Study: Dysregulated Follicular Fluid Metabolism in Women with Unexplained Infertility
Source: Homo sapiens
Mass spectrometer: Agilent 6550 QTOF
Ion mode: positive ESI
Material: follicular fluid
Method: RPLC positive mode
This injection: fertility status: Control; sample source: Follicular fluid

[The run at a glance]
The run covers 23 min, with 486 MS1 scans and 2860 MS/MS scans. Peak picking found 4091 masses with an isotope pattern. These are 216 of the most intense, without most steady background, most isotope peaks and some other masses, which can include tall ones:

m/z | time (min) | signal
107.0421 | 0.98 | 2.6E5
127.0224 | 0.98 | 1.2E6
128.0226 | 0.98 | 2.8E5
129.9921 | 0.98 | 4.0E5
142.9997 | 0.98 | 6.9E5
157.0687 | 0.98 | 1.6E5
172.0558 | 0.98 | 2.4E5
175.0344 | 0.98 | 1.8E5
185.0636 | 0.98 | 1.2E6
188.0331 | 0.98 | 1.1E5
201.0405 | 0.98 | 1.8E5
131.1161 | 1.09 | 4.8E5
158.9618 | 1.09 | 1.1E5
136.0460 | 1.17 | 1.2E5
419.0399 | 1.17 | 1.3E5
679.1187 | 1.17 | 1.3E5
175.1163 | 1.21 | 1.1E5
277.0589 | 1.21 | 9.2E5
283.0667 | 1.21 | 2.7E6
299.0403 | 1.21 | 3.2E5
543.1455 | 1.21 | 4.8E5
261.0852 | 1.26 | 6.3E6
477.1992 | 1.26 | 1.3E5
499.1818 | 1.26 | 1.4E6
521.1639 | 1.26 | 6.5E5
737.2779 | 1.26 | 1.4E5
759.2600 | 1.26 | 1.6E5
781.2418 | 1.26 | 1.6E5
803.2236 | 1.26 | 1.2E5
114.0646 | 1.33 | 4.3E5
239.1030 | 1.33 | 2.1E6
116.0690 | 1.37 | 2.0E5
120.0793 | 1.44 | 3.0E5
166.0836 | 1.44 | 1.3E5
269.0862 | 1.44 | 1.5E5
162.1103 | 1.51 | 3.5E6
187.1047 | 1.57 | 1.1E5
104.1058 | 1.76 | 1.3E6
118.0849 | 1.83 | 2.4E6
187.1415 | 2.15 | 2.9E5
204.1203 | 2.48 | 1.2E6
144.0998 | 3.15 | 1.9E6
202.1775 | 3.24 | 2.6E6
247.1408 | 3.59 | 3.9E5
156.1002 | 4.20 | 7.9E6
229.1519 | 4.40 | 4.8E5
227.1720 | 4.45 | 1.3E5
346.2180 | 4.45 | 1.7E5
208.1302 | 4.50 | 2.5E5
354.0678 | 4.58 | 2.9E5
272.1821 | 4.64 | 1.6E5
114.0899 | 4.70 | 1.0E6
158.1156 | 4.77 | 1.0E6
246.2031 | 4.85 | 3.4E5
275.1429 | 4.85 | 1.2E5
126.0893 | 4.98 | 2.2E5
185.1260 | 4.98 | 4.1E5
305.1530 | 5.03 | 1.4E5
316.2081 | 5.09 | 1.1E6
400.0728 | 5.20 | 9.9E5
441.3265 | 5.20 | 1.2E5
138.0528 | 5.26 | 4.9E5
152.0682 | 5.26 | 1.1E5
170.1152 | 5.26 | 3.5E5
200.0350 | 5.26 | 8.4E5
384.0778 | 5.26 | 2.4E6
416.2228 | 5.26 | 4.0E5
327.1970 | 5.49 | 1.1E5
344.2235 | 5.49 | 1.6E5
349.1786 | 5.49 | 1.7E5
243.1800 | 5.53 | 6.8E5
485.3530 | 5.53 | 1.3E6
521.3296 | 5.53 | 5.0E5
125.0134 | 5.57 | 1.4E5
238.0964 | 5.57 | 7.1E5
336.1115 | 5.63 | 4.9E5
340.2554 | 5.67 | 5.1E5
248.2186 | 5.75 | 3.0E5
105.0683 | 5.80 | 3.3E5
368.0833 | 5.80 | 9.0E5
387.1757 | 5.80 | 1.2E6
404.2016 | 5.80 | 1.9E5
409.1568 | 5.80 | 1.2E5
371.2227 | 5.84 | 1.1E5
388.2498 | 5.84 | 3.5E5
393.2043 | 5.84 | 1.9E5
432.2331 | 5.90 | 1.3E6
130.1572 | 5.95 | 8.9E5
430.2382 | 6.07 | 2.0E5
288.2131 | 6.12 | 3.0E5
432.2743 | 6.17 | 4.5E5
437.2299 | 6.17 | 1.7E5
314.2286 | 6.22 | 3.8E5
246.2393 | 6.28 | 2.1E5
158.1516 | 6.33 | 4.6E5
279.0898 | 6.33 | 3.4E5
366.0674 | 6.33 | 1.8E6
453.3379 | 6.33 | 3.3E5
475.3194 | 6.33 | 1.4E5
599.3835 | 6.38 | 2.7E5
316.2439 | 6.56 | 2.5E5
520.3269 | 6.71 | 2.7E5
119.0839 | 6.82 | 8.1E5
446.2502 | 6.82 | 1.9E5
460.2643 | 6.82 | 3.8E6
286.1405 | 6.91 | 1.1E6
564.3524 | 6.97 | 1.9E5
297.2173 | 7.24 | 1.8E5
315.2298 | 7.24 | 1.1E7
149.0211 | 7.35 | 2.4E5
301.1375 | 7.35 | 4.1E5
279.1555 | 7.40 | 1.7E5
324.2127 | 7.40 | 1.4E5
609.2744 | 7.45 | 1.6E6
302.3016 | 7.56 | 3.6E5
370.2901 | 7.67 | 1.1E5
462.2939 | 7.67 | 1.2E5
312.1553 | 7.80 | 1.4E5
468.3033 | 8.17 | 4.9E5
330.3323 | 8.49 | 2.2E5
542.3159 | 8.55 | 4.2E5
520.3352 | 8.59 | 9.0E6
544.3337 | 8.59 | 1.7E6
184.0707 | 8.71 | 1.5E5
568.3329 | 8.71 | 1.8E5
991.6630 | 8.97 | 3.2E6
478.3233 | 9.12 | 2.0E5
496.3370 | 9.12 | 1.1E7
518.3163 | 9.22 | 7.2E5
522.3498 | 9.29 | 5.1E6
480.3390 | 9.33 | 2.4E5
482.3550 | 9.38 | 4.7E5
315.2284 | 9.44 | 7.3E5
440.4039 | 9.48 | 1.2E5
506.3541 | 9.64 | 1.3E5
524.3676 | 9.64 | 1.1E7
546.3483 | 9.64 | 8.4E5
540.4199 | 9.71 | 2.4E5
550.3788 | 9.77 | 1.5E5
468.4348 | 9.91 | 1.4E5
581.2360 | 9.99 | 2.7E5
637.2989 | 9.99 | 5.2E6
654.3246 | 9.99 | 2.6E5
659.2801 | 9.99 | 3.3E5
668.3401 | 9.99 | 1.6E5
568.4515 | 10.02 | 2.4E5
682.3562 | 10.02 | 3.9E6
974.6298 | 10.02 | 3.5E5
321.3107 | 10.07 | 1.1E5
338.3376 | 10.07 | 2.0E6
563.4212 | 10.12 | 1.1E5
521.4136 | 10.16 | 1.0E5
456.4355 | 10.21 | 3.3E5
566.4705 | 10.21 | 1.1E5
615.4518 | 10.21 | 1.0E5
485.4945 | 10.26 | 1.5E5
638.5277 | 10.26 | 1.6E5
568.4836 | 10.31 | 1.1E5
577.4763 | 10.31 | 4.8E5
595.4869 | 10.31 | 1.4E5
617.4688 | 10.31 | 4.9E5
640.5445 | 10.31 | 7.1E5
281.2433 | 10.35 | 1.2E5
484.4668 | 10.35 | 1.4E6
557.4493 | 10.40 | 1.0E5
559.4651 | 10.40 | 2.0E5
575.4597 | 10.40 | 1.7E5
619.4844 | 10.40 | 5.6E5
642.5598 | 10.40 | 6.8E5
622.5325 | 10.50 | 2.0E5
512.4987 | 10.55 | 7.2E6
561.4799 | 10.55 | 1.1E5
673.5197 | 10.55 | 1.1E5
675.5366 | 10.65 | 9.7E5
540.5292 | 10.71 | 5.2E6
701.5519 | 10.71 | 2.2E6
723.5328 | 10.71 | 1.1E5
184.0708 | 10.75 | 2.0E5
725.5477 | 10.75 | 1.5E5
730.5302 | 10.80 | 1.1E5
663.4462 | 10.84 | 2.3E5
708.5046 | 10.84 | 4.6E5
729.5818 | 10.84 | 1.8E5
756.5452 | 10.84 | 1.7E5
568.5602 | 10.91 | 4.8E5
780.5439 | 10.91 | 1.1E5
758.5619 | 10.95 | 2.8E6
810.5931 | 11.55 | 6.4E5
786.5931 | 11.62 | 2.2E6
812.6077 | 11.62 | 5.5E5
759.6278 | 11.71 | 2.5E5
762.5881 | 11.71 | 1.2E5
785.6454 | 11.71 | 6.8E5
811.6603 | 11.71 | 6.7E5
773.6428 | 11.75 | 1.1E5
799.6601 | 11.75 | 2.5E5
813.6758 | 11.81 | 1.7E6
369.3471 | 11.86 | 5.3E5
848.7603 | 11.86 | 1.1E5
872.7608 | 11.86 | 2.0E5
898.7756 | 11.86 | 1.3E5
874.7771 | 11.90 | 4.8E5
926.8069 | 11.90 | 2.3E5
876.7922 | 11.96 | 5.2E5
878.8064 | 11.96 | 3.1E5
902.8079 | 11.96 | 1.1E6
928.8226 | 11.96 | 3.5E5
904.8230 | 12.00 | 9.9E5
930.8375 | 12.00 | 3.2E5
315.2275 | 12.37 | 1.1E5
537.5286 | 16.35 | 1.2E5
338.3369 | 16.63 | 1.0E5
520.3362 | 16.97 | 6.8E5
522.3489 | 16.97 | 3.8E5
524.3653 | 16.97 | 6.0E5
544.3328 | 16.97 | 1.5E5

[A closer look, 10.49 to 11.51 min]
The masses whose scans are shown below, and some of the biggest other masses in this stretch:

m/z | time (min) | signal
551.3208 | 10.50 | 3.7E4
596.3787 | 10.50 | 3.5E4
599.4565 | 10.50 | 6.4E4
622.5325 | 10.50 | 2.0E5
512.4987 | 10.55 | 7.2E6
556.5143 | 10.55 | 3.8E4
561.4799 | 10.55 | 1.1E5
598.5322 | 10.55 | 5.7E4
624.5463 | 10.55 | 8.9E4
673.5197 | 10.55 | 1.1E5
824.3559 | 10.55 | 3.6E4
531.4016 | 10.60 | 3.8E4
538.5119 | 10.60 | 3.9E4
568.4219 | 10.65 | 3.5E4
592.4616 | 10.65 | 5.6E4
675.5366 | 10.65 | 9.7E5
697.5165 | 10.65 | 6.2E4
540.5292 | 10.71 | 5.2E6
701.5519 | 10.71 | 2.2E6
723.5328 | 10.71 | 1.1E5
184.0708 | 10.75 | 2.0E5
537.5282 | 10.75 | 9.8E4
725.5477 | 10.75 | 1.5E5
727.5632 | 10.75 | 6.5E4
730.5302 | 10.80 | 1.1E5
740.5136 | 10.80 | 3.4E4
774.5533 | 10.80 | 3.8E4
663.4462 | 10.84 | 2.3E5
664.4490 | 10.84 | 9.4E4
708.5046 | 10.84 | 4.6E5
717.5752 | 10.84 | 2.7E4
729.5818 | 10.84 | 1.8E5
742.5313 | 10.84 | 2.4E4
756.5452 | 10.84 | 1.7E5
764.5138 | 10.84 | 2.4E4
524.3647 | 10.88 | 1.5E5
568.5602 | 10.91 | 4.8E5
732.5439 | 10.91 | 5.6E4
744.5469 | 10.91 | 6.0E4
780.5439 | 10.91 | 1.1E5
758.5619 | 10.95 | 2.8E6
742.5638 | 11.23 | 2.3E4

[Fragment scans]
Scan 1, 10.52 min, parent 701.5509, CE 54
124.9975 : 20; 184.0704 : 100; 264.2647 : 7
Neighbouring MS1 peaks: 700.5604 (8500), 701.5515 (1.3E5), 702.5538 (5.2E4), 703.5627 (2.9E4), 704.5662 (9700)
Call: SM 34:2;O2, C39H77N2O6P, [M+H]+; sphingomyelin by its class-specific fragments.
Peaks: 124.9975 C4HN2O3+

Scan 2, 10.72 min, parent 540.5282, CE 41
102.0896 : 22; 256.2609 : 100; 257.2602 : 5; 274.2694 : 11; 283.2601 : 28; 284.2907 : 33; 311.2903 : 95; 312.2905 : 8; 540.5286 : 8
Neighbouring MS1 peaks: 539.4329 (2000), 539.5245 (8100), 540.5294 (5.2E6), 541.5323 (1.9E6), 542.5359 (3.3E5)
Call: Ion formula C34H70NO3+; adduct and structure open.
Peaks: 102.0896 C5H12NO+ | 256.2609 C16H34NO+ | 283.2601 C18H35O2+ | 311.2903 C20H39O2+ | 540.5286 precursor

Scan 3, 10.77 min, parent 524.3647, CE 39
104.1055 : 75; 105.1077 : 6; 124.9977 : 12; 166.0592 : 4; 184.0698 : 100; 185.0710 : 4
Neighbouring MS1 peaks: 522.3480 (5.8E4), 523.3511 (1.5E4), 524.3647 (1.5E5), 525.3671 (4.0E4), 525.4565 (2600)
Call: Ion formula C26H55NO7P+; adduct and structure open. A better scan would help confirm this.

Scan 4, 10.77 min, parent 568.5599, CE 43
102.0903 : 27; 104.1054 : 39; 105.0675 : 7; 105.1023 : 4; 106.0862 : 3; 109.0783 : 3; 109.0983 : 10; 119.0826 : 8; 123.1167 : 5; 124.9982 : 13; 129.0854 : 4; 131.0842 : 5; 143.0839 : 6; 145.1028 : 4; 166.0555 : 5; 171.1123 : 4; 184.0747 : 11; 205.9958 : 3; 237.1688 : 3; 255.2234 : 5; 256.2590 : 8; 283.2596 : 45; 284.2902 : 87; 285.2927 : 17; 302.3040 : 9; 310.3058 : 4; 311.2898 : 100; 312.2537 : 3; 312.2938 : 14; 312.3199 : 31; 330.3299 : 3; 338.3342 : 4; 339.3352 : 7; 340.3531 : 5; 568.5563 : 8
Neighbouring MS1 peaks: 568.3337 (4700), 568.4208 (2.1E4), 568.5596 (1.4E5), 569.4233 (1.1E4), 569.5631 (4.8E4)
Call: Fragments with one fitting formula: 143.0839 C11H11+, 131.0842 C10H11+, 104.1054 C5H14NO+.

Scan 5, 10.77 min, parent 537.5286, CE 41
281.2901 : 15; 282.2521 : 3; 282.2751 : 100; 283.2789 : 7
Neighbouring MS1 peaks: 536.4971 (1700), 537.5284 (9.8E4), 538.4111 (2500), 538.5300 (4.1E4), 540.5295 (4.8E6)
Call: Ion formula C34H69N2O2+; adduct and structure open. A better scan would help confirm this. Some main peaks are unassigned, so the spectrum may be mixed.

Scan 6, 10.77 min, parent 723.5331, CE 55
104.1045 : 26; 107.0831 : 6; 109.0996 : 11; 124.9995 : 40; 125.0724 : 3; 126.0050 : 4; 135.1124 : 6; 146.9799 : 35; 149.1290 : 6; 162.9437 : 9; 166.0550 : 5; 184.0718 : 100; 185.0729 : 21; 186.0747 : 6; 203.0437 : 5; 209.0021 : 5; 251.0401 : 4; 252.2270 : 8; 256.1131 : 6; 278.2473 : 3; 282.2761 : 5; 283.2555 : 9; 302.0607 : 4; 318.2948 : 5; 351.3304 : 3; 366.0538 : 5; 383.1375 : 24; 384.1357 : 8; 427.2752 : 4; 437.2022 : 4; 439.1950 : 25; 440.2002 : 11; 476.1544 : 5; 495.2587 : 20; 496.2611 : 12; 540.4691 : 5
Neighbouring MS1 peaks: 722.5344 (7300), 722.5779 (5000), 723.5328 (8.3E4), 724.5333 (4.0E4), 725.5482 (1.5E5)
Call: This mass peaks at the same time as that of scan 1, and the two masses fit one molecule, C39H77N2O6P, as [M+H]+ there and [M+Na]+ here. So this ion is probably C39H77N2NaO6P+.
Peaks: 109.0996 C8H13+ | 146.9799 C2H5NaO4P+ | 252.2270 C14H31NNaO+ | 282.2761 C18H36NO+ | 540.4691 C34H63NNaO2+ loss of C5H14NO4P

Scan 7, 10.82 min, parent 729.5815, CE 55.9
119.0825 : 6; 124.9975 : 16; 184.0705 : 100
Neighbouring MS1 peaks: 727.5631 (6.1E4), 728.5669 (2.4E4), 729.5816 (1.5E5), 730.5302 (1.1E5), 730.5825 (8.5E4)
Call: Fragments are those of a sphingomyelin. Mass fits SM 36:2;O2, C41H81N2O6P, as [M+H]+. Sum composition; the individual chains are not resolved.
Peaks: 124.9975 C4HN2O3+

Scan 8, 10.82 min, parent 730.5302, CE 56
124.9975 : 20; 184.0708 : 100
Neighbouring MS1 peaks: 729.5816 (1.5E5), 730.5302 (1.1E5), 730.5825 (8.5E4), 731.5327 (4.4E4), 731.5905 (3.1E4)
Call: [M+H]+ of PC 32:2, C40H76NO8P (rule-based lipid annotation). Only the total of carbons and double bonds is known.
Peaks: 184.0708 C5H15NO4P+

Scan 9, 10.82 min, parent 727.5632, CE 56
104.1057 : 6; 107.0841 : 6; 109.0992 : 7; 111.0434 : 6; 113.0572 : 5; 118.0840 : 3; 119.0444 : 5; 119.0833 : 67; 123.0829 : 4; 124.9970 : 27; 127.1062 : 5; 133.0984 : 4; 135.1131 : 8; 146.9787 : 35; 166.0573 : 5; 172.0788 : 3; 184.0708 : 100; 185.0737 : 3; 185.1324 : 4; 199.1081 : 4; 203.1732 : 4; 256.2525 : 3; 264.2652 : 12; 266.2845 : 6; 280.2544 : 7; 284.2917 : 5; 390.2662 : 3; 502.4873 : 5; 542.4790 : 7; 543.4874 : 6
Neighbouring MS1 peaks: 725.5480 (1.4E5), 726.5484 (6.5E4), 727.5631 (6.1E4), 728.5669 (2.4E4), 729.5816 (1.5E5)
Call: Fragments with one fitting formula: 111.0434 C6H7O2+, 107.0841 C8H11+, 104.1057 C5H14NO+.

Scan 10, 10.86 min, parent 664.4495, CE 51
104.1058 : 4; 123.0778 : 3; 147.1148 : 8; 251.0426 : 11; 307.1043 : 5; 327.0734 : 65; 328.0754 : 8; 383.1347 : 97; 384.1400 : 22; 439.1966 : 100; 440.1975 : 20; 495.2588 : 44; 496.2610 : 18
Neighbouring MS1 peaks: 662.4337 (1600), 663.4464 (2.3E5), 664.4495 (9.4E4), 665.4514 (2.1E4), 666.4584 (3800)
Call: Ion formula C42H64O4P+; adduct and structure open. What was isolated is the M+1 isotope of that ion.

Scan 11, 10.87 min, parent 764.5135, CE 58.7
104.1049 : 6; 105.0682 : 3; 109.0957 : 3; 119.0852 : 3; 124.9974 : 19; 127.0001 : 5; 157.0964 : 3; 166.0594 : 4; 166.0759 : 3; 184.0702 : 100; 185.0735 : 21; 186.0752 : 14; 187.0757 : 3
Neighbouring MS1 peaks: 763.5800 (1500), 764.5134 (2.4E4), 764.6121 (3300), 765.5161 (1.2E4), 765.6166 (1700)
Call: Ion formula C43H75NO8P+; adduct and structure open. A better scan would help confirm this.

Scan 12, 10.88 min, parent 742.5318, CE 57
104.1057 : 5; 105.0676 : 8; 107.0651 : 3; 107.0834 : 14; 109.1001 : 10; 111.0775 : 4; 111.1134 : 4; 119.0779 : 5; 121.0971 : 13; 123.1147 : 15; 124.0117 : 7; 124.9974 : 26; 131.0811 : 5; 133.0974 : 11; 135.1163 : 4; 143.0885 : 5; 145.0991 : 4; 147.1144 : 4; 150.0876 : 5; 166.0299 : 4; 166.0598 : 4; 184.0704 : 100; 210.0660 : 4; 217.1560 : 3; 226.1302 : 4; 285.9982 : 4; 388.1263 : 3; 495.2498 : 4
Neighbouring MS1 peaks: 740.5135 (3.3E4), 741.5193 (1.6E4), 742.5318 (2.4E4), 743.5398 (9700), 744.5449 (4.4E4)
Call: The ion is best explained as C41H77NO8P+.
Peaks: 104.1057 C5H14NO+ | 109.1001 C8H13+ | 145.0991 C11H13+

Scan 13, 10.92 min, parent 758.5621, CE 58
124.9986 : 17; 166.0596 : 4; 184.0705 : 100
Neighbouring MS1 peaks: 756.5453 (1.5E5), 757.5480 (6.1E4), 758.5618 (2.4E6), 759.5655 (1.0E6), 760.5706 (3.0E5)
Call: Ion formula C42H81NO8P+; adduct and structure open.
Peaks: 124.9986 C2H6O4P+

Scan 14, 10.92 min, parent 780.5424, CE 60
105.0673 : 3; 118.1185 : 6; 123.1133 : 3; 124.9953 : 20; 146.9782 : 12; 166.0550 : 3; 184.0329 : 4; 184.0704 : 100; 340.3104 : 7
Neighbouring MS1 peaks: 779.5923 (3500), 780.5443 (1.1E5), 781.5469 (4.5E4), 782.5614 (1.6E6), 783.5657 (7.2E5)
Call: Ion formula C42H80NNaO8P+; adduct and structure open. Likely class: Glycerophospholipids. This ion alone may not settle the call.

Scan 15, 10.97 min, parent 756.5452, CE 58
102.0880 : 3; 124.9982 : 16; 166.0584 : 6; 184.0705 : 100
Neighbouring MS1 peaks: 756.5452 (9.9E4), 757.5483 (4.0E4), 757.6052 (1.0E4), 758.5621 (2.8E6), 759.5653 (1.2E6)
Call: Lipid: PC 34:3 (C42H78NO8P, [M+H]+).
Peaks: 124.9982 C2H6O4P+

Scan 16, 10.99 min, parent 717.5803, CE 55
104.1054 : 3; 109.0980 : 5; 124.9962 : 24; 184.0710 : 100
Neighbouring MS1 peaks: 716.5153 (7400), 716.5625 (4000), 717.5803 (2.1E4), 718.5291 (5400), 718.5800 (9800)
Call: Likely formula C40H81N2O6P ([M+H]+, ion C40H82N2O6P+).
Peaks: 124.9962 C4HN2O3+ | 184.0710 C5H15NO4P+

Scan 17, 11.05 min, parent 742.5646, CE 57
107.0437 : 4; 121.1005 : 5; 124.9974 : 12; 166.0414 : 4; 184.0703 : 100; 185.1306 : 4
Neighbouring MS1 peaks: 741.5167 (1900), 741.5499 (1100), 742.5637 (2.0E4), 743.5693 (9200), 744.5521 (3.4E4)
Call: Ion formula C42H81NO7P+; adduct and structure open. A better scan would help confirm this.

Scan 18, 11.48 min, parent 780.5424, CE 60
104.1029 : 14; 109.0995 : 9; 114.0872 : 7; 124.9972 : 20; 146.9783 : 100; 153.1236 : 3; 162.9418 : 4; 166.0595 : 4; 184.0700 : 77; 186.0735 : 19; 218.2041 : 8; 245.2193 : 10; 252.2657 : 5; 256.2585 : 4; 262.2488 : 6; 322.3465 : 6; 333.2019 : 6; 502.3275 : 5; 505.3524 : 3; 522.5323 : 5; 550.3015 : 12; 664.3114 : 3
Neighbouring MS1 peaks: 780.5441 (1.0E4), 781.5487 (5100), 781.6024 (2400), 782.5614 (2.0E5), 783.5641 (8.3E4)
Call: Ion formula probably C42H80NNaO8P+. This ion alone may not settle the call.

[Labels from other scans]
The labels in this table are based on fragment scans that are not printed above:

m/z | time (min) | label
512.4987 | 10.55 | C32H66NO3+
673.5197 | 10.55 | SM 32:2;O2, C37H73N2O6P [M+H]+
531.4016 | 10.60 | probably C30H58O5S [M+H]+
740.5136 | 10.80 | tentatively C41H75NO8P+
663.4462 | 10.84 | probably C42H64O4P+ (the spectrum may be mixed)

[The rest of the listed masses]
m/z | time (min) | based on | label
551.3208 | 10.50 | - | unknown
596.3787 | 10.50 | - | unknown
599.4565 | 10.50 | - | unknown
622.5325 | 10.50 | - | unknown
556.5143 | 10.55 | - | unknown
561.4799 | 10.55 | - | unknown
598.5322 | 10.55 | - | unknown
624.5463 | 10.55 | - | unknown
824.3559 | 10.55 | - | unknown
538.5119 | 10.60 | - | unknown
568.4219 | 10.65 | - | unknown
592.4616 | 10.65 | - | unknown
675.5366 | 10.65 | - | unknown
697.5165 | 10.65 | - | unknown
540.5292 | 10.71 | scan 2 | C34H70NO3+
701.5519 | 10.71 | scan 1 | SM 34:2;O2, C39H77N2O6P [M+H]+
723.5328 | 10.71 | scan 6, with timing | probably [M+Na]+ of the molecule that gives 701.5519 (SM 34:2;O2)
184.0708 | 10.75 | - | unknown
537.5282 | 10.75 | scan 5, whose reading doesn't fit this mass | unknown
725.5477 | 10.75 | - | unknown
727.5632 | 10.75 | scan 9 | unknown
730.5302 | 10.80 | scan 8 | PC 32:2, C40H76NO8P [M+H]+
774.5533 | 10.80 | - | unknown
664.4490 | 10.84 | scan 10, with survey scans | probably an isotope peak of 663.4462
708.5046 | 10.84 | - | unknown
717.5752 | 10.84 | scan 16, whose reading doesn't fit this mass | unknown
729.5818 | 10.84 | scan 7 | SM 36:2;O2, C41H81N2O6P [M+H]+
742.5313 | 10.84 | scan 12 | C41H77NO8P+
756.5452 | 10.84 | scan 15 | PC 34:3, C42H78NO8P [M+H]+
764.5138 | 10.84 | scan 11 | probably C43H75NO8P+
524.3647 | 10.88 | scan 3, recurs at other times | probably C26H55NO7P+ (perhaps background, or a peak's tail)
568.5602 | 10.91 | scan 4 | unknown
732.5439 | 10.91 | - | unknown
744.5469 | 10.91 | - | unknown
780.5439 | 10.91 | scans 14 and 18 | probably C42H80NNaO8P+
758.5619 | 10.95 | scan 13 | C42H81NO8P+
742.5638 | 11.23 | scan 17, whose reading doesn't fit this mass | unknown

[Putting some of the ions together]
- At 10.71 min, 2 masses probably come from one molecule, SM 34:2;O2 (C39H77N2O6P): 701.5519 [M+H]+ and 723.5328 [M+Na]+.